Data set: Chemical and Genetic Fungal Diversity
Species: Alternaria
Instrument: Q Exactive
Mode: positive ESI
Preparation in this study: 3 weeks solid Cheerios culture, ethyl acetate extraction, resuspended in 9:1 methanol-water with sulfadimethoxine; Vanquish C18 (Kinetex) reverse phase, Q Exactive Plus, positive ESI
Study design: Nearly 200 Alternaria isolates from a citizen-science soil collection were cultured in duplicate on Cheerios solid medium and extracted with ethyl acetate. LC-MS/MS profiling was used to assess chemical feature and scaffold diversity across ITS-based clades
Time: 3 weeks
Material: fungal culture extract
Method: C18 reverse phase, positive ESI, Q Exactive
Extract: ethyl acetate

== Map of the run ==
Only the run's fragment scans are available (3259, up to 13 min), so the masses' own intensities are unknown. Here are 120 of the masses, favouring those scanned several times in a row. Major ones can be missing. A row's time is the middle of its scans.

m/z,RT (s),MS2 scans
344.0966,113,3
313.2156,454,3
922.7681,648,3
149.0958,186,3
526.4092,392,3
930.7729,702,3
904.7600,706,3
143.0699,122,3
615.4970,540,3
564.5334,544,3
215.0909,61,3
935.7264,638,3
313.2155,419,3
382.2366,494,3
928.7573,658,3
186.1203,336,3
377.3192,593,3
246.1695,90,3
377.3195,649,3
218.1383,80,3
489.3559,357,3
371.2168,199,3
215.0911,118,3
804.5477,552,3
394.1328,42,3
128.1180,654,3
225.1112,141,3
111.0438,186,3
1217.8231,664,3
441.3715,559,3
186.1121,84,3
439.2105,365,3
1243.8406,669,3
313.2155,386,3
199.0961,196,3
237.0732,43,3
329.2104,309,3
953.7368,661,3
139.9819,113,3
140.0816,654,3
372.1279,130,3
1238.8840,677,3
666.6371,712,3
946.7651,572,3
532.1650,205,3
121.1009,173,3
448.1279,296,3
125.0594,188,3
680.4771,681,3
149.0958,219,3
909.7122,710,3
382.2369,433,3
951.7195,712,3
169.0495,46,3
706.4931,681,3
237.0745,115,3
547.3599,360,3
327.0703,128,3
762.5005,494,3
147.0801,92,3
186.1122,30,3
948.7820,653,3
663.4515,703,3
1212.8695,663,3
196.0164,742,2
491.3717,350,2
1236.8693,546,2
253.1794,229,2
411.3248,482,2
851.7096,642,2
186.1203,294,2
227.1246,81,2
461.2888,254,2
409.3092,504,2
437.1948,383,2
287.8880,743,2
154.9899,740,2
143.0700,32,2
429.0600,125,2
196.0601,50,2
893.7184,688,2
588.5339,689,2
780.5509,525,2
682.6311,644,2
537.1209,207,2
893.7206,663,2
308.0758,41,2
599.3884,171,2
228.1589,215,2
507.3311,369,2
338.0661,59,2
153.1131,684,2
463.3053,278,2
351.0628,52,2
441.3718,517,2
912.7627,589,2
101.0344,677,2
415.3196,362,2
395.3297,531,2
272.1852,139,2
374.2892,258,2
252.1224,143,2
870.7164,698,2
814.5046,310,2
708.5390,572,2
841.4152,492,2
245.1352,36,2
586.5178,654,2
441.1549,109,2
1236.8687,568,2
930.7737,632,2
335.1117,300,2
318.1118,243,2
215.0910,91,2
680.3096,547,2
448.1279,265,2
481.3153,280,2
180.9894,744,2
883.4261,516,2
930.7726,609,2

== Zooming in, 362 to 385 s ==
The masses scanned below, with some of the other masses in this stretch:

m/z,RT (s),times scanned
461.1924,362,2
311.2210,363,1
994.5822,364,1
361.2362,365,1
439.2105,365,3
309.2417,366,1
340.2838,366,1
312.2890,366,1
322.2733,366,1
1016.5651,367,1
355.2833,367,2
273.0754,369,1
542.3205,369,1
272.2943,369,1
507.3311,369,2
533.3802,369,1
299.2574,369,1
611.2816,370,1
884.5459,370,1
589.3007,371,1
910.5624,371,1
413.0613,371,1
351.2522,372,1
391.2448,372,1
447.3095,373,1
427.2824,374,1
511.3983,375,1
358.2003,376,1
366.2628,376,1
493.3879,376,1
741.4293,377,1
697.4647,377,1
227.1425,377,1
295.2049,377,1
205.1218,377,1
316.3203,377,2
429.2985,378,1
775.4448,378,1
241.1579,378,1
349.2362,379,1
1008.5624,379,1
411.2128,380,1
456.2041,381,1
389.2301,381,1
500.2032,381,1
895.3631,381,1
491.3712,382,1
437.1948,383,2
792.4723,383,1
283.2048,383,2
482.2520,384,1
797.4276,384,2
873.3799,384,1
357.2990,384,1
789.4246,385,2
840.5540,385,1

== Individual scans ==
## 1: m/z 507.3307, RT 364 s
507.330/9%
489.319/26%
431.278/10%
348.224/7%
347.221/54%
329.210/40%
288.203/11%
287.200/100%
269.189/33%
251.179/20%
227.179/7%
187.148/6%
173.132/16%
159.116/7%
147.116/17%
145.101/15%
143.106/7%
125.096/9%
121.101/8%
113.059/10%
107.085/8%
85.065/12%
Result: Composition C29H47O7+; not identified further.
Peaks: m/z 85.065 C5H9O+; m/z 107.085 C8H11+; m/z 113.059 C6H9O2+; m/z 125.096 C8H13O+; m/z 143.106 C8H15O2+; m/z 145.101 C11H13+; m/z 147.116 C11H15+; m/z 159.116 C12H15+; m/z 173.132 C13H17+; m/z 187.148 C14H19+; m/z 227.179 C17H23+; m/z 251.179 C19H23+; m/z 269.189 C19H25O+; m/z 287.200 C19H27O2+; m/z 329.210 C21H29O3+ (C8H18O4 lost); m/z 347.221 C21H31O4+ (C8H16O3 lost); m/z 431.278 C26H39O5+ (C3H8O2 lost); m/z 489.319 C29H45O6+ (H2O lost); m/z 507.330 C29H47O7+ (precursor)

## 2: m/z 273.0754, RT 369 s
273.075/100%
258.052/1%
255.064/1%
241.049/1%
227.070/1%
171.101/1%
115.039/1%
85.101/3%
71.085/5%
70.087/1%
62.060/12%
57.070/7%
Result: C15H13O5+; most likely C15H12O5 as [M+H]+. No structure assigned.

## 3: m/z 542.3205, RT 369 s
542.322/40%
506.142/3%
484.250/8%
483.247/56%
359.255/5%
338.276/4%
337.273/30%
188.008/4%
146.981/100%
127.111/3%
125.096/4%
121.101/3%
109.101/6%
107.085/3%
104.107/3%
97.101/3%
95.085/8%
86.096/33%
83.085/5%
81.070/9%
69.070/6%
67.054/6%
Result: C26H50NNaO7P+; most likely C26H50NO7P as [M+Na]+. No structure assigned. Likely class: Glycerophospholipids.
Peaks: m/z 67.054 C5H7+; m/z 69.070 C5H9+; m/z 81.070 C6H9+; m/z 83.085 C6H11+; m/z 86.096 C5H12N+; m/z 95.085 C7H11+; m/z 109.101 C8H13+; m/z 146.981 C2H5NaO4P+; m/z 188.008 C4H8NNaO4P+; m/z 337.273 C21H37O3+; m/z 359.255 C21H36NaO3+ (C5H14NO4P lost); m/z 483.247 C23H41NaO7P+ (C3H9N lost); m/z 542.322 C26H50NNaO7P+ (precursor)

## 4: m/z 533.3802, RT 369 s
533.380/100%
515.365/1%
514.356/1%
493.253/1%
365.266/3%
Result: Best ion formula, uncertain: C30H54NaO6+.
Structure candidates for C30H54O6 [M+Na]+, most likely first: CC(C)=CCCC(C)(O)C(O)CCC(C)(O)C1CCC(C2(C)CCC(C(C)(O)CCC=C(C)C)O2)O1: 12%; something else: 88%
Peaks: m/z 365.266 C20H38NaO4+ (C10H16O2 lost); m/z 533.380 C30H54NaO6+ (precursor)

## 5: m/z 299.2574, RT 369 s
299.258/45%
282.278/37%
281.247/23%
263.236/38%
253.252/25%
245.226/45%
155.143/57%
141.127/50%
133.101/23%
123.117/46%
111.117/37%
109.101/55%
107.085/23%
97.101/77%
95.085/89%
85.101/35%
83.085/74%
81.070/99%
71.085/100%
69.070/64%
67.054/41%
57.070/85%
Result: C18H35O3+; most likely C18H34O3 as [M+H]+. No structure assigned. Likely class: Fatty Acyls.
Structure candidates for C18H34O3 [M+H]+, most likely first: 9-Oxooctadecanoic acid, CCCCCCCCCC(=O)CCCCCCCC(=O)O: 46%; 10-Oxooctadecanoic acid, CCCCCCCCC(=O)CCCCCCCCC(=O)O: 5%; FA 18:1+1O, CCCCCCCCC1OC1CCCCCCCC(=O)O: 4%; something else: 45%
Peaks: m/z 57.070 C4H9+; m/z 67.054 C5H7+; m/z 69.070 C5H9+; m/z 71.085 C5H11+; m/z 81.070 C6H9+; m/z 83.085 C6H11+; m/z 85.101 C6H13+; m/z 95.085 C7H11+; m/z 97.101 C7H13+; m/z 107.085 C8H11+; m/z 109.101 C8H13+ (C10H22O3 lost); m/z 111.117 C8H15+ (C10H20O3 lost); m/z 123.117 C9H15+ (C9H20O3 lost); m/z 133.101 C10H13+; m/z 141.127 C9H17O+ (C9H18O2 lost); m/z 155.143 C10H19O+ (C8H16O2 lost); m/z 245.226 C18H29+ (3 H2O lost); m/z 253.252 C17H33O+ (CH2O2 lost); m/z 263.236 C18H31O+ (2 H2O lost); m/z 281.247 C18H33O2+ (H2O lost); m/z 299.258 C18H35O3+ (precursor)

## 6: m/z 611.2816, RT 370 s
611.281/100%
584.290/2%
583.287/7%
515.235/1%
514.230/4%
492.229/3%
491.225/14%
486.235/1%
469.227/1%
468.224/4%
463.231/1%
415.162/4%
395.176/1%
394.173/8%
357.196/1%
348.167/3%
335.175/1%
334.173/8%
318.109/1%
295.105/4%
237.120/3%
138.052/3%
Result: Best ion formula, uncertain: C33H40N4NaO6+.
Structure candidates for C33H40N4O6 [M+Na]+, most likely first: CC(C)C1NC(=O)C2CCCN2C(=O)C(Cc2ccccc2)NC(=O)C(Cc2ccccc2)OC(=O)C2CCCN2C1=O (in silico): 13%; something else: 87%
Peaks: m/z 138.052 C5H9NNaO2+; m/z 237.120 C10H18N2NaO3+; m/z 295.105 C15H16N2NaO3+; m/z 318.109 C18H17NNaO3+; m/z 334.173 C15H25N3NaO4+; m/z 348.167 C19H23N3NaO2+; m/z 357.196 C24H25N2O+; m/z 394.173 C20H25N3NaO4+; m/z 415.162 C23H24N2NaO4+ (C10H16N2O2 lost); m/z 463.231 C24H32N4NaO4+ (C9H8O2 lost); m/z 468.224 C27H31N3NaO3+ (C6H9NO3 lost); m/z 486.235 C27H33N3NaO4+ (C6H7NO2 lost); m/z 491.225 C25H32N4NaO5+ (C8H8O lost); m/z 514.230 C28H33N3NaO5+ (C5H7NO lost); m/z 583.287 C32H40N4NaO5+ (CO lost); m/z 611.281 C33H40N4NaO6+ (precursor)

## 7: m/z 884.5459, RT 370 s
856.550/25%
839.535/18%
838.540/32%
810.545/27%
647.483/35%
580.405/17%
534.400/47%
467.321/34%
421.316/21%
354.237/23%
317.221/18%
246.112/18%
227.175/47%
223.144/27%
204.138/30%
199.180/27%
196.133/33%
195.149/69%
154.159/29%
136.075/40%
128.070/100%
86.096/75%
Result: Precursor loses CO to 856.550, CH2O2 to 838.540, C2H2O3 to 810.545. Small ions: 154.159 C10H20N+, 136.075 C8H10NO+, 128.070 C6H10NO2+, 86.096 C5H12N+. Commonly read as 136.075 (tyrosine immonium), 86.096 (leucine or isoleucine immonium), though other structures fit.

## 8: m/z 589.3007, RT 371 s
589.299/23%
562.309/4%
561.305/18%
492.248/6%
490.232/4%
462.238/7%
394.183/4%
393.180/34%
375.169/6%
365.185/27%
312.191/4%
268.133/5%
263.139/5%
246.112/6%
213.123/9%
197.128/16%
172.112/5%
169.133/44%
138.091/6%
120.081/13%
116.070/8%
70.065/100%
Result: C33H41N4O6+; most likely C33H40N4O6 as [M+H]+. No structure assigned. Likely class: Peptidomimetics.
Structure candidates for C33H40N4O6 [M+H]+, most likely first: CC(C)C1NC(=O)C2CCCN2C(=O)C(Cc2ccccc2)NC(=O)C(Cc2ccccc2)OC(=O)C2CCCN2C1=O (in silico): 21%; something else: 79%
Peaks: m/z 70.065 C4H8N+; m/z 116.070 C5H10NO2+; m/z 120.081 C8H10N+; m/z 138.091 C8H12NO+; m/z 169.133 C9H17N2O+; m/z 172.112 C12H14N+; m/z 197.128 C10H17N2O2+; m/z 213.123 C10H17N2O3+; m/z 246.112 C14H16NO3+; m/z 263.139 C14H19N2O3+; m/z 268.133 C17H18NO2+; m/z 312.191 C15H26N3O4+; m/z 365.185 C22H25N2O3+; m/z 375.169 C23H23N2O3+; m/z 393.180 C23H25N2O4+ (C10H16N2O2 lost); m/z 462.238 C27H32N3O4+ (C6H9NO2 lost); m/z 490.232 C28H32N3O5+ (C5H9NO lost); m/z 492.248 C28H34N3O5+ (C5H7NO lost); m/z 561.305 C32H41N4O5+ (CO lost); m/z 589.299 C33H41N4O6+ (precursor)

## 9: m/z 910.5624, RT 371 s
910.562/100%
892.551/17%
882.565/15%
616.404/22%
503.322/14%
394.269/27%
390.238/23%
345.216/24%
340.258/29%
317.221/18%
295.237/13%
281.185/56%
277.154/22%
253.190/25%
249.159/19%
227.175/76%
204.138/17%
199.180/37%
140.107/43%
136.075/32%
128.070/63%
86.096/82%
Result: Precursor loses H2O to 892.551. Small ions: 140.107 C8H14NO+, 136.075 C8H10NO+, 128.070 C6H10NO2+, 86.096 C5H12N+. Commonly read as 136.075 (tyrosine immonium), 86.096 (leucine or isoleucine immonium), though other structures fit.

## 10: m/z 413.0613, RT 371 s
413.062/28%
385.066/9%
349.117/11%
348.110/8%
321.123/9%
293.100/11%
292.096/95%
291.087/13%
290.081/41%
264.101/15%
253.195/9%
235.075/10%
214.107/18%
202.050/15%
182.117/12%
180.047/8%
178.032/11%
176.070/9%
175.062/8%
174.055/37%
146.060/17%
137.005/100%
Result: Best ion formula, uncertain: C22H14NaO7+. This ion alone may not settle the call. Much of the strong signal is not assigned to this ion.

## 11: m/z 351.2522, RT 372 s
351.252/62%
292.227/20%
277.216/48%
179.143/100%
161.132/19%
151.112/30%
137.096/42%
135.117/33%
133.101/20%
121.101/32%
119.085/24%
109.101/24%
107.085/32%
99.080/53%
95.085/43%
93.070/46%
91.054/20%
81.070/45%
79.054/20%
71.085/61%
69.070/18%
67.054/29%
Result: Composition C21H35O4+; not identified further.
Peaks: m/z 67.054 C5H7+; m/z 69.070 C5H9+; m/z 71.085 C5H11+; m/z 79.054 C6H7+; m/z 81.070 C6H9+; m/z 91.054 C7H7+; m/z 93.070 C7H9+; m/z 95.085 C7H11+; m/z 99.080 C6H11O+; m/z 107.085 C8H11+; m/z 109.101 C8H13+; m/z 119.085 C9H11+; m/z 133.101 C10H13+; m/z 135.117 C10H15+; m/z 137.096 C9H13O+; m/z 151.112 C10H15O+; m/z 161.132 C12H17+ (C9H18O4 lost); m/z 179.143 C12H19O+ (C9H16O3 lost); m/z 277.216 C18H29O2+ (C3H6O2 lost); m/z 351.252 C21H35O4+ (precursor)

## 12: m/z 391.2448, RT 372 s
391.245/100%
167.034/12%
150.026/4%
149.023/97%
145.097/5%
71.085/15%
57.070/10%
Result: C21H36NaO5+; most likely C21H36O5 as [M+Na]+. No structure assigned. This scan alone may not settle the call.
Peaks: m/z 57.070 C4H9+; m/z 71.085 C5H11+; m/z 149.023 C8H5O3+; m/z 167.034 C8H7O4+; m/z 391.245 C21H36NaO5+ (precursor)

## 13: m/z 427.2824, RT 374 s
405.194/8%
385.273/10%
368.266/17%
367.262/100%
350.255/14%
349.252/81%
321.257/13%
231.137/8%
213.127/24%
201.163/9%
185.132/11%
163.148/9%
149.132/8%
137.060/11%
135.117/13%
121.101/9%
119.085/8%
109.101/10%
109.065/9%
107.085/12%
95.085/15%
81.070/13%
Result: Composition C27H39O4+; not identified further.
Peaks: m/z 81.070 C6H9+; m/z 95.085 C7H11+; m/z 107.085 C8H11+; m/z 109.065 C7H9O+; m/z 109.101 C8H13+; m/z 119.085 C9H11+; m/z 135.117 C10H15+; m/z 137.060 C8H9O2+; m/z 149.132 C11H17+; m/z 163.148 C12H19+; m/z 185.132 C14H17+; m/z 201.163 C15H21+; m/z 213.127 C15H17O+; m/z 231.137 C15H19O2+ (C12H20O2 lost); m/z 321.257 C24H33+ (C3H6O4 lost); m/z 349.252 C25H33O+ (C2H6O3 lost); m/z 367.262 C25H35O2+ (C2H4O2 lost); m/z 385.273 C25H37O3+ (C2H2O lost)

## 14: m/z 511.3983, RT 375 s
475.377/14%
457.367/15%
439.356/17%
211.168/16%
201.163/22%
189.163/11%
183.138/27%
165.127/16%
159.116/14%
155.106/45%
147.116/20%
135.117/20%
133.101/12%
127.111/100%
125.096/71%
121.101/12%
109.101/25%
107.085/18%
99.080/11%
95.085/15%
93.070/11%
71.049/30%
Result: C30H55O6+; most likely C30H54O6 as [M+H]+. No structure assigned. Likely class: Prenol lipids.
Peaks: m/z 71.049 C4H7O+; m/z 93.070 C7H9+; m/z 95.085 C7H11+; m/z 99.080 C6H11O+; m/z 107.085 C8H11+; m/z 109.101 C8H13+; m/z 125.096 C8H13O+; m/z 127.111 C8H15O+; m/z 133.101 C10H13+; m/z 135.117 C10H15+; m/z 147.116 C11H15+; m/z 155.106 C9H15O2+; m/z 159.116 C12H15+; m/z 165.127 C11H17O+; m/z 183.138 C11H19O2+; m/z 189.163 C14H21+; m/z 201.163 C15H21+; m/z 211.168 C13H23O2+; m/z 439.356 C30H47O2+; m/z 457.367 C30H49O3+ (3 H2O lost); m/z 475.377 C30H51O4+ (2 H2O lost)

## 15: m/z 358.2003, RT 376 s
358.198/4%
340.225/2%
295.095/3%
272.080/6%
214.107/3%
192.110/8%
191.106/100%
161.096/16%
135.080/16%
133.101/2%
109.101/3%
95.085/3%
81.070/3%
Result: Bisphenol A diglycidyl ether, CC(C)(c1ccc(OCC2CO2)cc1)c1ccc(OCC2CO2)cc1 or a close isomer (C21H24O4, [M+NH4]+). Likely class: Benzene and substituted derivatives.
Structure candidates for C21H24O4 [M+NH4]+, most likely first: Bisphenol A diglycidyl ether, CC(C)(c1ccc(OCC2CO2)cc1)c1ccc(OCC2CO2)cc1: 48%; CC(C)(c1ccc(O)c(CC2CO2)c1)c1ccc(O)c(CC2CO2)c1: 7%; CC(C)(c1ccc(OCC2CO2)cc1)c1ccc(OC2COC2)cc1: 3%; something else: 42%
Peaks: m/z 135.080 C9H11O+; m/z 161.096 C11H13O+ (C10H15NO3 lost); m/z 191.106 C12H15O2+ (C9H13NO2 lost); m/z 358.198 C21H28NO4+ (precursor)

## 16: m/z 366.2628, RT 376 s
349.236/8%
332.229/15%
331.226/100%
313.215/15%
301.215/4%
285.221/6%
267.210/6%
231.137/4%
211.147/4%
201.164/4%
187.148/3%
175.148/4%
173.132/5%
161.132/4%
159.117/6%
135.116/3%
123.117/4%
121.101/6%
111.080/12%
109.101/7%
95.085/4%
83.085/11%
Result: C21H36NO4+; most likely C21H32O4 as [M+NH4]+. No structure assigned.
Peaks: m/z 83.085 C6H11+; m/z 109.101 C8H13+; m/z 111.080 C7H11O+; m/z 123.117 C9H15+; m/z 159.117 C12H15+; m/z 173.132 C13H17+ (C8H19NO4 lost); m/z 175.148 C13H19+ (C8H17NO4 lost); m/z 267.210 C20H27+; m/z 285.221 C20H29O+; m/z 301.215 C20H29O2+; m/z 313.215 C21H29O2+ (2 H2O + NH3 lost); m/z 331.226 C21H31O3+ (H2O + NH3 lost); m/z 349.236 C21H33O4+ (NH3 lost)

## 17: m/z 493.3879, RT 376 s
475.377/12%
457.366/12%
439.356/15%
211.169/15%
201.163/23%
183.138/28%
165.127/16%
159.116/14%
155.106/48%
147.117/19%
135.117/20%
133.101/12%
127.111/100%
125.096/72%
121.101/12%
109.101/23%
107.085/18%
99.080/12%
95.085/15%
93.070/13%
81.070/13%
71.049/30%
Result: Appears at about the same time as scan 14, and together they fit one molecule, C30H54O6, as [M+H]+ there and [M+H-H2O]+ here. So this ion is probably C30H53O5+.
Peaks: m/z 71.049 C4H7O+; m/z 81.070 C6H9+; m/z 93.070 C7H9+; m/z 95.085 C7H11+; m/z 99.080 C6H11O+; m/z 107.085 C8H11+; m/z 109.101 C8H13+; m/z 125.096 C8H13O+; m/z 127.111 C8H15O+; m/z 133.101 C10H13+; m/z 135.117 C10H15+; m/z 147.117 C11H15+; m/z 155.106 C9H15O2+; m/z 159.116 C12H15+; m/z 165.127 C11H17O+; m/z 183.138 C11H19O2+; m/z 201.163 C15H21+; m/z 211.169 C13H23O2+; m/z 439.356 C30H47O2+ (3 H2O lost); m/z 457.366 C30H49O3+ (2 H2O lost); m/z 475.377 C30H51O4+ (H2O lost)

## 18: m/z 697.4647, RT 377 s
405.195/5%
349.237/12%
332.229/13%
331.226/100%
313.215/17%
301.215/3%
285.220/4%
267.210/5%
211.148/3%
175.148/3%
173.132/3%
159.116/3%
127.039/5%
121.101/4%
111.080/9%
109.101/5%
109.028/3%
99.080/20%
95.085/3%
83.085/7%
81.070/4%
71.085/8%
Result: Appears at about the same time as scan 16, and together they fit one molecule, C21H32O4, as [M+NH4]+ there and [2M+H]+ here. Without that clue: Formula candidates: C34H69N2O10S+ 0.65; C42H65O8+ 0.20. If right, neutral C34H65NO10S, [M+NH4]+. If C34H69N2O10S+: assigned ions: 349.237 C21H33O4+, 331.226 C21H31O3+, 313.215 C21H29O2+, 267.210 C20H27+, 127.039 C6H7O3+, 111.080 C7H11O+, 109.101 C8H13+, 99.080 C6H11O+, 83.085 C6H11+, 71.085 C5H11+.

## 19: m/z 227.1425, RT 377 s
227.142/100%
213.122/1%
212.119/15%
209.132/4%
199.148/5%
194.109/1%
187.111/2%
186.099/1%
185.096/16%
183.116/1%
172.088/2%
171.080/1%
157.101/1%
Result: Composition C16H19O+; not identified further.
Peaks: m/z 157.101 C12H13+ (C4H6O lost); m/z 171.080 C12H11O+ (C4H8 lost); m/z 172.088 C12H12O+•; m/z 185.096 C13H13O+ (C3H6 lost); m/z 187.111 C13H15O+ (C3H4 lost); m/z 199.148 C15H19+ (CO lost); m/z 209.132 C16H17+ (H2O lost); m/z 212.119 C15H16O+•; m/z 227.142 C16H19O+ (precursor)

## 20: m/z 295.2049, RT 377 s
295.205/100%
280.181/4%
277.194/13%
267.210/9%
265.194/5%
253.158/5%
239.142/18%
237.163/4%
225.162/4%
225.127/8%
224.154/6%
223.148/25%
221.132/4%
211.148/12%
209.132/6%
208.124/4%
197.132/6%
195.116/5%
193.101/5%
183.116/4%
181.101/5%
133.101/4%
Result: Composition C21H27O+; not identified further.
Peaks: m/z 133.101 C10H13+ (C11H14O lost); m/z 181.101 C14H13+ (C7H14O lost); m/z 183.116 C14H15+ (C7H12O lost); m/z 193.101 C15H13+ (C6H14O lost); m/z 195.116 C15H15+ (C6H12O lost); m/z 197.132 C15H17+ (C6H10O lost); m/z 208.124 C16H16+•; m/z 209.132 C16H17+ (C5H10O lost); m/z 211.148 C16H19+ (C5H8O lost); m/z 221.132 C17H17+ (C4H10O lost); m/z 223.148 C17H19+ (C4H8O lost); m/z 225.127 C16H17O+ (C5H10 lost); m/z 237.163 C18H21+ (C3H6O lost); m/z 239.142 C17H19O+ (C4H8 lost); m/z 253.158 C18H21O+ (C3H6 lost); m/z 265.194 C20H25+ (CH2O lost); m/z 267.210 C20H27+ (CO lost); m/z 277.194 C21H25+ (H2O lost); m/z 280.181 C20H24O+•; m/z 295.205 C21H27O+ (precursor)

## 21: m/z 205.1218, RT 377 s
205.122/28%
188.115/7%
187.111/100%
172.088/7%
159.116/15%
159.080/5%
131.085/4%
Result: C13H17O2+; most likely C13H16O2 as [M+H]+. No structure assigned.
Peaks: m/z 159.080 C11H11O+ (C2H6O lost); m/z 159.116 C12H15+ (CH2O2 lost); m/z 187.111 C13H15O+ (H2O lost); m/z 205.122 C13H17O2+ (precursor)

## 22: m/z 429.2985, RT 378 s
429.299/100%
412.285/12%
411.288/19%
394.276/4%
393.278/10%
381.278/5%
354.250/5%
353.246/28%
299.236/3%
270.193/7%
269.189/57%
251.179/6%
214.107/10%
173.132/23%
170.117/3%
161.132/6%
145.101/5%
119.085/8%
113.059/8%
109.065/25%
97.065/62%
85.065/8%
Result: Composition C27H41O4+; not identified further. Likely class: Steroids and steroid derivatives.
Peaks: m/z 85.065 C5H9O+; m/z 97.065 C6H9O+; m/z 109.065 C7H9O+; m/z 113.059 C6H9O2+; m/z 119.085 C9H11+; m/z 145.101 C11H13+; m/z 161.132 C12H17+; m/z 173.132 C13H17+; m/z 251.179 C19H23+ (C8H18O4 lost); m/z 269.189 C19H25O+ (C8H16O3 lost); m/z 299.236 C21H31O+ (C6H10O3 lost); m/z 353.246 C24H33O2+ (C3H8O2 lost); m/z 381.278 C26H37O2+ (CH4O2 lost); m/z 393.278 C27H37O2+ (2 H2O lost); m/z 411.288 C27H39O3+ (H2O lost); m/z 429.299 C27H41O4+ (precursor)

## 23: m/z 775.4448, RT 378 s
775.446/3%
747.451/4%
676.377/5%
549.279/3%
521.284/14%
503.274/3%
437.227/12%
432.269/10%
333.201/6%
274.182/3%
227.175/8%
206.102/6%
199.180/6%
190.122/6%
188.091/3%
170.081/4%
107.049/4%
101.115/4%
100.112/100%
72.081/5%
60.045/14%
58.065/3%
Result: Small ions: 100.112 C6H14N+, 72.081 C4H10N+, 60.045 C2H6NO+.

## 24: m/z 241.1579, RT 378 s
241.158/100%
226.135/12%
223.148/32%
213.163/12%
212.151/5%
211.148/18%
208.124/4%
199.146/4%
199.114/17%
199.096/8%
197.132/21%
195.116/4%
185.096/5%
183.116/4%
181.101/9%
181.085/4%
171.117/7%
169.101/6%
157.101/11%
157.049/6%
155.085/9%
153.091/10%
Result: Composition C17H21O+; not identified further.
Peaks: m/z 155.085 C12H11+ (C5H10O lost); m/z 157.101 C12H13+ (C5H8O lost); m/z 169.101 C13H13+ (C4H8O lost); m/z 171.117 C13H15+ (C4H6O lost); m/z 181.101 C14H13+ (C3H8O lost); m/z 183.116 C14H15+ (C3H6O lost); m/z 185.096 C13H13O+ (C4H8 lost); m/z 195.116 C15H15+ (C2H6O lost); m/z 197.132 C15H17+ (C2H4O lost); m/z 208.124 C16H16+•; m/z 211.148 C16H19+ (CH2O lost); m/z 213.163 C16H21+ (CO lost); m/z 223.148 C17H19+ (H2O lost); m/z 226.135 C16H18O+•; m/z 241.158 C17H21O+ (precursor)

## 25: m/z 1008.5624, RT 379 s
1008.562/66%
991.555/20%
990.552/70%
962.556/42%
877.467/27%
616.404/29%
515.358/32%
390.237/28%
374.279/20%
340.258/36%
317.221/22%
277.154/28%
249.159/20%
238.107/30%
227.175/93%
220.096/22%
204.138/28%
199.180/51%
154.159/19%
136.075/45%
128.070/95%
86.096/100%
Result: Precursor loses H2O to 990.552, CH2O2 to 962.556. Small ions: 154.159 C10H20N+, 136.075 C8H10NO+, 128.070 C6H10NO2+, 86.096 C5H12N+. Commonly read as 136.075 (tyrosine immonium), 86.096 (leucine or isoleucine immonium), though other structures fit.

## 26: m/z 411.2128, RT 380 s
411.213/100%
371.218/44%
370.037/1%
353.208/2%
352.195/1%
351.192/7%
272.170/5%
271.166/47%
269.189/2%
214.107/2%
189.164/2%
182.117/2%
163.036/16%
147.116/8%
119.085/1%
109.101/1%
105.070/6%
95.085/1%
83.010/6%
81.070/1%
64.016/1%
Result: C23H32NaO5+; most likely C23H32O5 as [M+Na]+. No structure assigned.
Structure candidates for C23H32O5 [M+Na]+, most likely first: Tricycloalternarene b, CC(=O)OCC(C)=CCCC(C)C1=CCC2(C)OC3=C(CC12)C(=O)C(O)CC3: 11%; something else: 89%
Peaks: m/z 83.010 C2H4NaO2+; m/z 105.070 C8H9+; m/z 147.116 C11H15+; m/z 163.036 C7H8NaO3+; m/z 269.189 C19H25O+ (C4H7NaO4 lost); m/z 271.166 C16H24NaO2+ (C7H8O3 lost); m/z 351.192 C21H28NaO3+ (C2H4O2 lost); m/z 411.213 C23H32NaO5+ (precursor)

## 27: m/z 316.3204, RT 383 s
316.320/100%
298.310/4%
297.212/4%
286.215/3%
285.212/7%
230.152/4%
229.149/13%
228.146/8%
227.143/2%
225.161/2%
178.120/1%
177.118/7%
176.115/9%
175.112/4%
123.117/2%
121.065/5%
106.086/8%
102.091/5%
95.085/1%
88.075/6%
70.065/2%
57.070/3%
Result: Composition C19H42NO2+; not identified further. This scan alone may not settle the call.

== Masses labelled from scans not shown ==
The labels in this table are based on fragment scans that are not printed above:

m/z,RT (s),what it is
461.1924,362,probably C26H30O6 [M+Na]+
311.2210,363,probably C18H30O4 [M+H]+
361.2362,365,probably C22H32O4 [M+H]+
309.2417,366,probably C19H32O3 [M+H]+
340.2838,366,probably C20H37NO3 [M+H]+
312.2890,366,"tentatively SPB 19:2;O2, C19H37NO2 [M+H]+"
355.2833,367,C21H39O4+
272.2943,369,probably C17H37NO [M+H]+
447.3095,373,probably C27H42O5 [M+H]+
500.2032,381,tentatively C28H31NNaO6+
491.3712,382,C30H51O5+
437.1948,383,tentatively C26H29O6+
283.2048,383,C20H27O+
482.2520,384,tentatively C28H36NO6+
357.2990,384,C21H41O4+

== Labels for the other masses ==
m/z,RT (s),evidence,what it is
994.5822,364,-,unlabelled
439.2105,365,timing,probably [M+H]+ of the molecule that gives 461.1924 (C26H30O6)
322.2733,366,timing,probably [M+H-H2O]+ of the molecule that gives 340.2838 (C20H37NO3)
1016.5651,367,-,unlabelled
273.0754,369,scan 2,probably C15H12O5 [M+H]+
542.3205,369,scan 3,probably C26H50NO7P [M+Na]+
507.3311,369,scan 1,C29H47O7+
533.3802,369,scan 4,tentatively C30H54NaO6+
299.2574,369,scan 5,probably C18H34O3 [M+H]+
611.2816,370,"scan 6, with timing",probably [M+Na]+ of the molecule that gives 589.3007 (C33H40N4O6)
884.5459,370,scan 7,unlabelled
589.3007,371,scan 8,probably C33H40N4O6 [M+H]+
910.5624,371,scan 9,unlabelled
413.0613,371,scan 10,tentatively C22H14NaO7+ (the spectrum may be mixed)
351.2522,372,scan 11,C21H35O4+
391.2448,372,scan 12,probably C21H36O5 [M+Na]+
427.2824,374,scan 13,C27H39O4+
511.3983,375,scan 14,probably C30H54O6 [M+H]+
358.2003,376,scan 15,"Bisphenol A diglycidyl ether or an isomer, C21H24O4 [M+NH4]+, usually a lab contaminant"
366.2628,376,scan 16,probably C21H32O4 [M+NH4]+
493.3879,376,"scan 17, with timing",probably [M+H-H2O]+ of the molecule that gives 511.3983 (C30H54O6)
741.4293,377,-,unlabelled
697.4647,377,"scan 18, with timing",probably [2M+H]+ of the molecule that gives 366.2628 (C21H32O4)
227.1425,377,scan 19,C16H19O+
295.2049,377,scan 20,C21H27O+
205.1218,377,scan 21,probably C13H16O2 [M+H]+
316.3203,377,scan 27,probably C19H42NO2+
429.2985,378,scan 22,C27H41O4+
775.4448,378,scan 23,unlabelled
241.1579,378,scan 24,C17H21O+
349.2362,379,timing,probably [M+H]+ of the molecule that gives 366.2628 (C21H32O4)
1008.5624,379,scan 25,unlabelled
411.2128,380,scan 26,probably C23H32O5 [M+Na]+
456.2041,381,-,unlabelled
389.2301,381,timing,probably [M+H]+ of the molecule that gives 411.2128 (C23H32O5)
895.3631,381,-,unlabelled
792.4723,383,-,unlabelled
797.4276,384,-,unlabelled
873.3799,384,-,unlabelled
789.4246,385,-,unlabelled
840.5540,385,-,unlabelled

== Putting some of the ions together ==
- At 362 s, 2 masses probably come from one molecule, C26H30O6: 461.1924 [M+Na]+ and 439.2105 [M+H]+.
- At 366 s, 2 masses probably come from one molecule, C20H37NO3: 340.2838 [M+H]+ and 322.2733 [M+H-H2O]+.
- At 371 s, 2 masses probably come from one molecule, C33H40N4O6: 589.3007 [M+H]+ and 611.2816 [M+Na]+.
- At 375 s, 2 masses probably come from one molecule, C30H54O6: 511.3983 [M+H]+ and 493.3879 [M+H-H2O]+.
- At 376 s, 3 masses probably come from one molecule, C21H32O4: 366.2628 [M+NH4]+, 349.2362 [M+H]+ and 697.4647 [2M+H]+.
- At 380 s, 2 masses probably come from one molecule, C23H32O5: 411.2128 [M+Na]+ and 389.2301 [M+H]+.